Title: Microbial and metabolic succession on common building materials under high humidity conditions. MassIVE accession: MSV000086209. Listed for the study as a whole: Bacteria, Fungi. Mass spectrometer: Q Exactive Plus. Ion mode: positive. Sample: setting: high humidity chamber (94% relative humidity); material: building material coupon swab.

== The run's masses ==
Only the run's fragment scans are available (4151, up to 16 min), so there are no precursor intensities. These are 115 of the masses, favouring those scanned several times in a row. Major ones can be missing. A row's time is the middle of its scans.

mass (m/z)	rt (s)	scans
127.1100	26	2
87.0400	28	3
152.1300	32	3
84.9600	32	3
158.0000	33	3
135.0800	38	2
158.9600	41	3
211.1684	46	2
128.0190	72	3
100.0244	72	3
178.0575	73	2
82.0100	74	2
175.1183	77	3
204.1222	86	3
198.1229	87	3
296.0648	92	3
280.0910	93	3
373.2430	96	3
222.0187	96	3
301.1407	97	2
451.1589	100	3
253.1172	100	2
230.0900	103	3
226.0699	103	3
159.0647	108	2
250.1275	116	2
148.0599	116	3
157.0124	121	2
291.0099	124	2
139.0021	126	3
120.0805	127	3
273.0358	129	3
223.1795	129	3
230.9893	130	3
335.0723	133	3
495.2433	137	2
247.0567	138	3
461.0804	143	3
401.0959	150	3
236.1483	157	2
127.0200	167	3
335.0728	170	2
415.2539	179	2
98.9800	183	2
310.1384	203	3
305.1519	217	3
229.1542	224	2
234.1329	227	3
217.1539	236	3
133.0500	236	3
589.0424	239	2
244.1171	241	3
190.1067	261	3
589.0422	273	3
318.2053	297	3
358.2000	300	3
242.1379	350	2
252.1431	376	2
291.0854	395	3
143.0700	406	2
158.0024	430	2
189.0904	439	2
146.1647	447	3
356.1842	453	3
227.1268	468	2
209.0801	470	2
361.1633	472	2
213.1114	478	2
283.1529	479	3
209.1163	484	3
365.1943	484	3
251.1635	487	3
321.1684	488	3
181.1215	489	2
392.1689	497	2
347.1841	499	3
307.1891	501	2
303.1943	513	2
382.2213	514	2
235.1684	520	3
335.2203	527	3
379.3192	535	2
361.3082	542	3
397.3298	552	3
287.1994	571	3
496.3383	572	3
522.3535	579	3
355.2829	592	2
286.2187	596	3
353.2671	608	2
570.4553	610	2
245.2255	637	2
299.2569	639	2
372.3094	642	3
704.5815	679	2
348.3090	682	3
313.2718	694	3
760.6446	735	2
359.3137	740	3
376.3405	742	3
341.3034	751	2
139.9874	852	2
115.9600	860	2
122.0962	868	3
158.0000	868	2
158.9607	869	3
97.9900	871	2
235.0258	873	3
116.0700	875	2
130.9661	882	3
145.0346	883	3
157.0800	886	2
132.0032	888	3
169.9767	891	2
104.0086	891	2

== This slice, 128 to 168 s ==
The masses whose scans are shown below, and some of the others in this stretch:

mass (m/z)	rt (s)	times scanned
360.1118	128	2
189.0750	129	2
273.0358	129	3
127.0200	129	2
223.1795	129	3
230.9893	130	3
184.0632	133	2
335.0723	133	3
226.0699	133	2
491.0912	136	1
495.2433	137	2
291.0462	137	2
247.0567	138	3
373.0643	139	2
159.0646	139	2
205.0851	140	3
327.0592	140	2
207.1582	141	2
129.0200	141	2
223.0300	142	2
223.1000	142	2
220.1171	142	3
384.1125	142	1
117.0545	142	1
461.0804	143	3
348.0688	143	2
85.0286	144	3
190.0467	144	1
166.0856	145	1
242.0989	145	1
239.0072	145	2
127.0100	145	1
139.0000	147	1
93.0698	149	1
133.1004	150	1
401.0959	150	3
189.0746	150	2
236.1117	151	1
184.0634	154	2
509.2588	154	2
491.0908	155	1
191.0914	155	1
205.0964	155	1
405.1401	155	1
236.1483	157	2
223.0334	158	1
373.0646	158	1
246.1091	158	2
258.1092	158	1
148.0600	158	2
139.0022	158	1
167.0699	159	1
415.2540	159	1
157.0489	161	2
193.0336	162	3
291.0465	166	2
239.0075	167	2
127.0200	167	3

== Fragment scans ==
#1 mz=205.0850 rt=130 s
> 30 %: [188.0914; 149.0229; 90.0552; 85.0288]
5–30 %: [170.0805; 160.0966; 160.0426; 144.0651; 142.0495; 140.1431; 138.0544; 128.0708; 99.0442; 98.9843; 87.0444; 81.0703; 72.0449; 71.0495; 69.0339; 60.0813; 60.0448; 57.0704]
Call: Tentative composition C12H13O3+. Estimated probability 0.86.
Structure candidates, most likely first:
9% Monobutyl phthalate, CCCCOC(=O)c1ccccc1C(=O)O as [M+H-H2O]+
4% 1-hydroxy-5-methoxy-1-phenylpenta-1,4-dien-3-one, COC=CC(=O)C=C(O)c1ccccc1 as [M+H]+
87% something else
Peak formulas, by exact mass:
57.0704: C4H9+
69.0339: C4H5O+
71.0495: C4H7O+
81.0703: C6H9+
85.0288: C4H5O2+
87.0444: C4H7O2+
99.0442: C5H7O2+
149.0229: C8H5O3+

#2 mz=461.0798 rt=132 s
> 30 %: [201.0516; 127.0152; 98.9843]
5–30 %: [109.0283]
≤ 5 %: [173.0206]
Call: Small ions: 109.0283 C6H5O2+. Formula: undetermined. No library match.

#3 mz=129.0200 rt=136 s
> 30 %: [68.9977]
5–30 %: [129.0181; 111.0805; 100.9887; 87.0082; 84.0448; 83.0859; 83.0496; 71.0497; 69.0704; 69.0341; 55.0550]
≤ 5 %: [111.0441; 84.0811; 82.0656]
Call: Ion formula C5H5O4+; adduct and structure open. Estimated probability 0.91.
Peak formulas, by exact mass:
68.9977: C3HO2+
87.0082: C3H3O3+
129.0181: C5H5O4+ precursor

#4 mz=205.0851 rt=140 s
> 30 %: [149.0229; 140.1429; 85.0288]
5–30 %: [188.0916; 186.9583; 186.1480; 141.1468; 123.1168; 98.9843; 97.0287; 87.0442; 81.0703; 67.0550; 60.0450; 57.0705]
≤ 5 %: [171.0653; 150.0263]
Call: Ion formula C12H13O3+; adduct and structure open. Estimated probability 0.98.
Structure candidates for C12H14O4 [M+H-H2O]+, most likely first:
12% Monobutyl phthalate, CCCCOC(=O)c1ccccc1C(=O)O
88% something else
Peak formulas, by exact mass:
57.0705: C4H9+
67.0550: C5H7+
81.0703: C6H9+
85.0288: C4H5O2+
87.0442: C4H7O2+
97.0287: C5H5O2+
149.0229: C8H5O3+

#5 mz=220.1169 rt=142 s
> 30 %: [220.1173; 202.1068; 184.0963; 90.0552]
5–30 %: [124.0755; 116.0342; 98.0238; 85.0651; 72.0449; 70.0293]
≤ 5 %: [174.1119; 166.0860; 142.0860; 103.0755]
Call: Putatively pantothenic acid (C9H17NO5, [M+H]+): O=C(NCCC(=O)O)C(O)C(C)(C)CO.
Peak formulas, by exact mass:
70.0293: C3H4NO+
72.0449: C3H6NO+
85.0651: C5H9O+
90.0552: C3H8NO2+
98.0238: C4H4NO2+
103.0755: C5H11O2+
116.0342: C4H6NO3+
124.0755: C7H10NO+
142.0860: C7H12NO2+
174.1119: C8H16NO3+
184.0963: C9H14NO3+
202.1068: C9H16NO4+
220.1173: C9H18NO5+ precursor

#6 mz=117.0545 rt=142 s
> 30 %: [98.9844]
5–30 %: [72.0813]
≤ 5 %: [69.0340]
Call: Likely formula C5H8O3 ([M+H]+, ion C5H9O3+). Some main peaks are unassigned, so the spectrum may be mixed.

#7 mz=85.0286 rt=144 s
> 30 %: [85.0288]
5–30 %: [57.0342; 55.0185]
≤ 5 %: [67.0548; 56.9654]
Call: Ion formula C4H5O2+; adduct and structure open. Estimated probability 1.00.
Peak formulas, by exact mass:
55.0185: C3H3O+
57.0342: C3H5O+
85.0288: C4H5O2+ precursor

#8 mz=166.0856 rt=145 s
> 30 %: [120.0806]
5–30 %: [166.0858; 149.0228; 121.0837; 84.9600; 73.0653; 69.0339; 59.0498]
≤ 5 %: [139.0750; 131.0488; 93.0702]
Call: Level 3: C9H11NO2 | [M+H]+ | Phenylalanine or isomer | c1(CC(N)C(=O)O)ccccc1. (Organic acids and derivatives > Carboxylic acids and derivatives).
Peak formulas, by exact mass:
93.0702: C7H9+
120.0806: C8H10N+
131.0488: C9H7O+
166.0858: C9H12NO2+ precursor

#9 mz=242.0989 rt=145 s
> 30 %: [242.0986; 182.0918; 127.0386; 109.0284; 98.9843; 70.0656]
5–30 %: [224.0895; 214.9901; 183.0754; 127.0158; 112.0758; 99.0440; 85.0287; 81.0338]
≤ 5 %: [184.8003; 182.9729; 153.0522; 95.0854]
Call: Likely pantothenic acid, CC(C)(CO)C(O)C(=O)NCCC(=O)O (C9H17NO5, [M+Na]+). This ion alone may not settle the call. Estimated probability 0.70.
Peak formulas, by exact mass:
70.0656: C4H8N+
81.0338: C5H5O+
85.0287: C4H5O2+
95.0854: C7H11+
99.0440: C5H7O2+
109.0284: C6H5O2+
112.0758: C6H10NO+
127.0386: C6H7O3+
153.0522: C6H10NaO3+
224.0895: C9H15NNaO4+
242.0986: C9H17NNaO5+ precursor

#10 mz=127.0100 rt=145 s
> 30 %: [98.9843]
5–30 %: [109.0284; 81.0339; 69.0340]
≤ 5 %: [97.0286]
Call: Small ions: 81.0339 C5H5O+. Formula: undetermined. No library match.

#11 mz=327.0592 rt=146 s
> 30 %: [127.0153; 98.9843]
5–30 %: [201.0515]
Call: Ranked ion formulas (unconfirmed): C12H17NaO7P+, score 0.66. Top candidate: [M+Na]+ of C12H17O7P. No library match.

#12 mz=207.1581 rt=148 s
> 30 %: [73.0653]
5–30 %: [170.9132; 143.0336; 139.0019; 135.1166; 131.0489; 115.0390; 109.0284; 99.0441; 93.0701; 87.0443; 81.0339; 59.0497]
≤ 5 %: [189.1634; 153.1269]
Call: Likely formula C10H22O4 ([M+H]+, ion C10H23O4+). Estimated probability 0.93. Likely class: Organooxygen compounds.
Structure candidates for C10H22O4 [M+H]+, most likely first:
23% COCC(C)OCC(C)OCC(C)O
5% 2-[2-(2-methoxypropoxy)propoxy]propan-1-ol, COC(C)COC(C)COC(C)CO
72% something else
Peak formulas, by exact mass:
59.0497: C3H7O+
73.0653: C4H9O+
81.0339: C5H5O+
87.0443: C4H7O2+
93.0701: C7H9+
99.0441: C5H7O2+
135.1166: C10H15+
153.1269: C10H17O+

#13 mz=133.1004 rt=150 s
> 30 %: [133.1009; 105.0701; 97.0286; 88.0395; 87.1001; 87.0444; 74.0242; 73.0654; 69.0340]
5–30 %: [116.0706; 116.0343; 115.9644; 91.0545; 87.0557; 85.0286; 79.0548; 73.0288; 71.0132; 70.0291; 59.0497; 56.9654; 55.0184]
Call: Tentative composition C10H13+. Some main peaks are unassigned, so the spectrum may be mixed.

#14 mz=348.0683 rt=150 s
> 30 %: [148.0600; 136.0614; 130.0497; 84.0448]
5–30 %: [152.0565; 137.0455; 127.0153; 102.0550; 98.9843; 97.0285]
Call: Likely formula C10H14N5O7P ([M+H]+, ion C10H15N5O7P+). Estimated probability 0.96. Likely class: Purine nucleotides.
Structure candidates for C10H14N5O7P [M+H]+, most likely first:
48% 2'-Adenylic acid, Nc1ncnc2c1ncn2C1OC(CO)C(O)C1OP(=O)(O)O
12% 3'-AMP, Nc1ncnc2c1ncn2C1OC(CO)C(OP(=O)(O)O)C1O
6% Nc1ncnc2c1ncn2C1OC(CO)C2OP(O)(O)(O)OC21
4% adenosine 5'-monophosphate, Nc1ncnc2c1ncn2C1OC(COP(=O)(O)O)C(O)C1O
4% Nc1ncnc2c1ncn2C1OC(CO)C(O)(P(=O)(O)O)C1O
26% something else
Peak formulas, by exact mass:
84.0448: C4H6NO+
97.0285: C5H5O2+
98.9843: H4O4P+
102.0550: C4H8NO2+
127.0153: C2H8O4P+
130.0497: C5H8NO3+
136.0614: C5H6N5+
137.0455: C5H5N4O+
148.0600: C5H10NO4+
152.0565: C5H6N5O+

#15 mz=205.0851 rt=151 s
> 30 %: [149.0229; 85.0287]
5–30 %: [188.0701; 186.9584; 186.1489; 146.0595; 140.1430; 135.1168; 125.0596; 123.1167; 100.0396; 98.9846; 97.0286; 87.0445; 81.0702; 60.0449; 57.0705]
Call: Ion formula C12H13O3+; adduct and structure open. Estimated probability 0.95.
Structure candidates for C12H14O4 [M+H-H2O]+, most likely first:
10% Monobutyl phthalate, CCCCOC(=O)c1ccccc1C(=O)O
90% something else
Peak formulas, by exact mass:
57.0705: C4H9+
81.0702: C6H9+
85.0287: C4H5O2+
87.0445: C4H7O2+
97.0286: C5H5O2+
125.0596: C7H9O2+
149.0229: C8H5O3+

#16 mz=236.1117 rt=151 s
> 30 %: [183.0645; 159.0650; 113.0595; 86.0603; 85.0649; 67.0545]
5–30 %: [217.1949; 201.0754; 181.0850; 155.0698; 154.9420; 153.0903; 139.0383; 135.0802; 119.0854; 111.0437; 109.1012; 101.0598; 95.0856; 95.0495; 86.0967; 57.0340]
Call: Ion formula C9H18NO6+; adduct and structure open. Estimated probability 0.94.
Peak formulas, by exact mass:
57.0340: C3H5O+
67.0545: C5H7+
85.0649: C5H9O+
95.0495: C6H7O+
95.0856: C7H11+
101.0598: C5H9O2+
109.1012: C8H13+
111.0437: C6H7O2+
113.0595: C6H9O2+
139.0383: C7H7O3+
155.0698: C8H11O3+
159.0650: C7H11O4+
183.0645: C9H11O4+
201.0754: C9H13O5+

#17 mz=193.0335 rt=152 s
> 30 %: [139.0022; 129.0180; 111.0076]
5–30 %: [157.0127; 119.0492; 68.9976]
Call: [M+H]+ of Citric acid (C6H8O7); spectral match. O=C(O)CC(O)(CC(=O)O)C(=O)O.
Peak formulas, by exact mass:
68.9976: C3HO2+
111.0076: C5H3O3+
129.0180: C5H5O4+
157.0127: C6H5O5+

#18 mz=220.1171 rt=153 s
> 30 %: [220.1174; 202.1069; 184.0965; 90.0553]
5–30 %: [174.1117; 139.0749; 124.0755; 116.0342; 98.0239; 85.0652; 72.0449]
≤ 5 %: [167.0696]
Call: [M+H]+, C9H17NO5, CC(C)(CO)C(O)C(=O)NCCC(=O)O, pantothenic acid [level 2].
Peak formulas, by exact mass:
72.0449: C3H6NO+
85.0652: C5H9O+
90.0553: C3H8NO2+
98.0239: C4H4NO2+
116.0342: C4H6NO3+
124.0755: C7H10NO+
174.1117: C8H16NO3+
184.0965: C9H14NO3+
202.1069: C9H16NO4+
220.1174: C9H18NO5+ precursor

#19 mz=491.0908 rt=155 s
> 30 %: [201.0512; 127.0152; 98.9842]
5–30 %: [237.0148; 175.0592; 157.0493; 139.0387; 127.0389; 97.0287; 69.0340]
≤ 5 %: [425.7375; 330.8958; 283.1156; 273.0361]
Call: Ranked ion formulas (unconfirmed): C17H25NaO13P+, score 0.52; C24H20NaO10+, score 0.11. Top candidate: [M+Na]+ of C17H25O13P. If C17H25NaO13P+: fragments: 283.1156 C12H20NaO6+, 175.0592 C7H11O5+, 157.0493 C7H9O4+, 139.0387 C7H7O3+, 127.0389 C6H7O3+, 97.0287 C5H5O2+, 69.0340 C4H5O+. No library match.

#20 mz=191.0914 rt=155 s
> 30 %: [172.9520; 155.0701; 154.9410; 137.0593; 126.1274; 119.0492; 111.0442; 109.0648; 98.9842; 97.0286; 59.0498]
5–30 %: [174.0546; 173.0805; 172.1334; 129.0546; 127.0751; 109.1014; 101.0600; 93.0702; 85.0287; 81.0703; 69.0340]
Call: Tentative composition C8H15O5+. Estimated probability 0.83.
Peak formulas, by exact mass:
59.0498: C3H7O+
69.0340: C4H5O+
81.0703: C6H9+
85.0287: C4H5O2+
93.0702: C7H9+
97.0286: C5H5O2+
101.0600: C5H9O2+
109.0648: C7H9O+
111.0442: C6H7O2+
119.0492: C8H7O+
127.0751: C7H11O2+
129.0546: C6H9O3+
137.0593: C8H9O2+
155.0701: C8H11O3+
173.0805: C8H13O4+

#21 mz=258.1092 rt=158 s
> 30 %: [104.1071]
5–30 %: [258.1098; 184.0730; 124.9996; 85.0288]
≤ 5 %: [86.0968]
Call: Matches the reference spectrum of Glycero-3-phosphocholine. Formula C8H20NO6P, ion [M+H]+, structure C[N+](C)(C)CCOP(=O)([O-])OCC(O)CO.
Peak formulas, by exact mass:
86.0968: C5H12N+
104.1071: C5H14NO+
124.9996: C2H6O4P+
184.0730: C5H15NO4P+
258.1098: C8H21NO6P+ precursor

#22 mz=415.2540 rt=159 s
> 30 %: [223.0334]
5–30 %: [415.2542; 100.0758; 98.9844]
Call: Ion formula C19H35N4O6+; adduct and structure open. A better scan would help confirm this.

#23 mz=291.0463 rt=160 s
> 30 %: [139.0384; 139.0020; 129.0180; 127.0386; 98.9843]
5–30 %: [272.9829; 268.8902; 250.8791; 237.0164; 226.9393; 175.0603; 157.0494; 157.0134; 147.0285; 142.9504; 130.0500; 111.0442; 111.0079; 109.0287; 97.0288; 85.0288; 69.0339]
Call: Likely formula C7H15O10P ([M+H]+, ion C7H16O10P+). Estimated probability 0.87.
Structure candidates for C7H15O10P [M+H]+, most likely first:
17% Sedoheptulose 7-phosphate, O=C(CO)C(O)C(O)C(O)C(O)COP(=O)(O)O
7% O=P(O)(O)OCC1OC(O)(CO)C(O)C(O)C1O
7% glycero-manno-heptose 7-phosphate, O=P(O)(O)OCC(O)C1OC(O)C(O)C(O)C1O
6% O=P(O)(O)OCC1(O)OC(CO)C(O)C(O)C1O
63% something else
Peak formulas, by exact mass:
69.0339: C4H5O+
85.0288: C4H5O2+
97.0288: C5H5O2+
98.9843: H4O4P+
109.0287: C6H5O2+
111.0079: C5H3O3+
111.0442: C6H7O2+
127.0386: C6H7O3+
129.0180: C5H5O4+
139.0384: C7H7O3+
147.0285: C5H7O5+
157.0134: C6H5O5+
157.0494: C7H9O4+
237.0164: C7H10O7P+

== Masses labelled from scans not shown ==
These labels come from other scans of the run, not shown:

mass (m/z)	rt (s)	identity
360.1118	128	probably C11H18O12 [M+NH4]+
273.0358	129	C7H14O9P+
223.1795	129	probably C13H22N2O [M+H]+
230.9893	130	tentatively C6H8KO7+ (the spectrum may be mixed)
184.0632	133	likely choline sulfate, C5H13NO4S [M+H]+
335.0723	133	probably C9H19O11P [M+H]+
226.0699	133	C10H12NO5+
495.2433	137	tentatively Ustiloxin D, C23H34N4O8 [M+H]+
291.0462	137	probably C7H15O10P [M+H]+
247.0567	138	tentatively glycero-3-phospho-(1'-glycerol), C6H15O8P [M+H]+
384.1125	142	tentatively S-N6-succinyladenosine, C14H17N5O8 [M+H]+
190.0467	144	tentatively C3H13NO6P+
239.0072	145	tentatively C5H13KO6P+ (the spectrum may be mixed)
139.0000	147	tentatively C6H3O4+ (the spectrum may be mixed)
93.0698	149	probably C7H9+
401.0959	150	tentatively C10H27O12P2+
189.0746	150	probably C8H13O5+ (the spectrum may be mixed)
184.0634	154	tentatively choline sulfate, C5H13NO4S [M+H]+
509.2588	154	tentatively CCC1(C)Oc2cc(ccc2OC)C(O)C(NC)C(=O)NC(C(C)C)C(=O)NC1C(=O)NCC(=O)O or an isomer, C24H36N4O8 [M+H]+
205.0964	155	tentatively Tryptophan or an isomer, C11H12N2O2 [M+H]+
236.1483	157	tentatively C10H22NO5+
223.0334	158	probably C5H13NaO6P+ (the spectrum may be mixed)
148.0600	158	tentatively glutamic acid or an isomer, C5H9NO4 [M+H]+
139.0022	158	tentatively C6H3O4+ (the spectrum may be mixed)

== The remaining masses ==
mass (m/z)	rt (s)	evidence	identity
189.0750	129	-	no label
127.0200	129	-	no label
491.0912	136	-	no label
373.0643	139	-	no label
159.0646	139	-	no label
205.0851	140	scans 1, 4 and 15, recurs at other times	tentatively C12H13O3+ (perhaps background, or a peak's tail)
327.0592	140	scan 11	no label
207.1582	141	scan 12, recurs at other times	probably C10H22O4 [M+H]+ (perhaps background, or a peak's tail)
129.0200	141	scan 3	C5H5O4+
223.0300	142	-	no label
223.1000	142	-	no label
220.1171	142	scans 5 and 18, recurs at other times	putatively pantothenic acid, C9H17NO5 [M+H]+ (perhaps background, or a peak's tail)
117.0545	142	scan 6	probably C5H8O3 [M+H]+ (the spectrum may be mixed)
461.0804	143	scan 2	no label
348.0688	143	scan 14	probably C10H14N5O7P [M+H]+
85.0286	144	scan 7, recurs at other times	C4H5O2+ (perhaps background, or a peak's tail)
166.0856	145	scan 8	tentatively Phenylalanine or an isomer, C9H11NO2 [M+H]+
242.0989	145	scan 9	likely pantothenic acid, C9H17NO5 [M+Na]+
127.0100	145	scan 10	no label
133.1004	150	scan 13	tentatively C10H13+ (the spectrum may be mixed)
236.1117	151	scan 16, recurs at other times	C9H18NO6+ (perhaps background, or a peak's tail)
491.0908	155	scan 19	no label
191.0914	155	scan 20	tentatively C8H15O5+
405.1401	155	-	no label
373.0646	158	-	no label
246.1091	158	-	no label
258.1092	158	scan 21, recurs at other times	putatively Glycero-3-phosphocholine, C8H20NO6P [M+H]+ (perhaps background, or a peak's tail)
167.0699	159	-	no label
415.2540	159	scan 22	probably C19H35N4O6+
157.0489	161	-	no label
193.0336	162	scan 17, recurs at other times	putatively Citric acid, C6H8O7 [M+H]+ (perhaps background, or a peak's tail)
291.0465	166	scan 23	probably C7H15O10P [M+H]+
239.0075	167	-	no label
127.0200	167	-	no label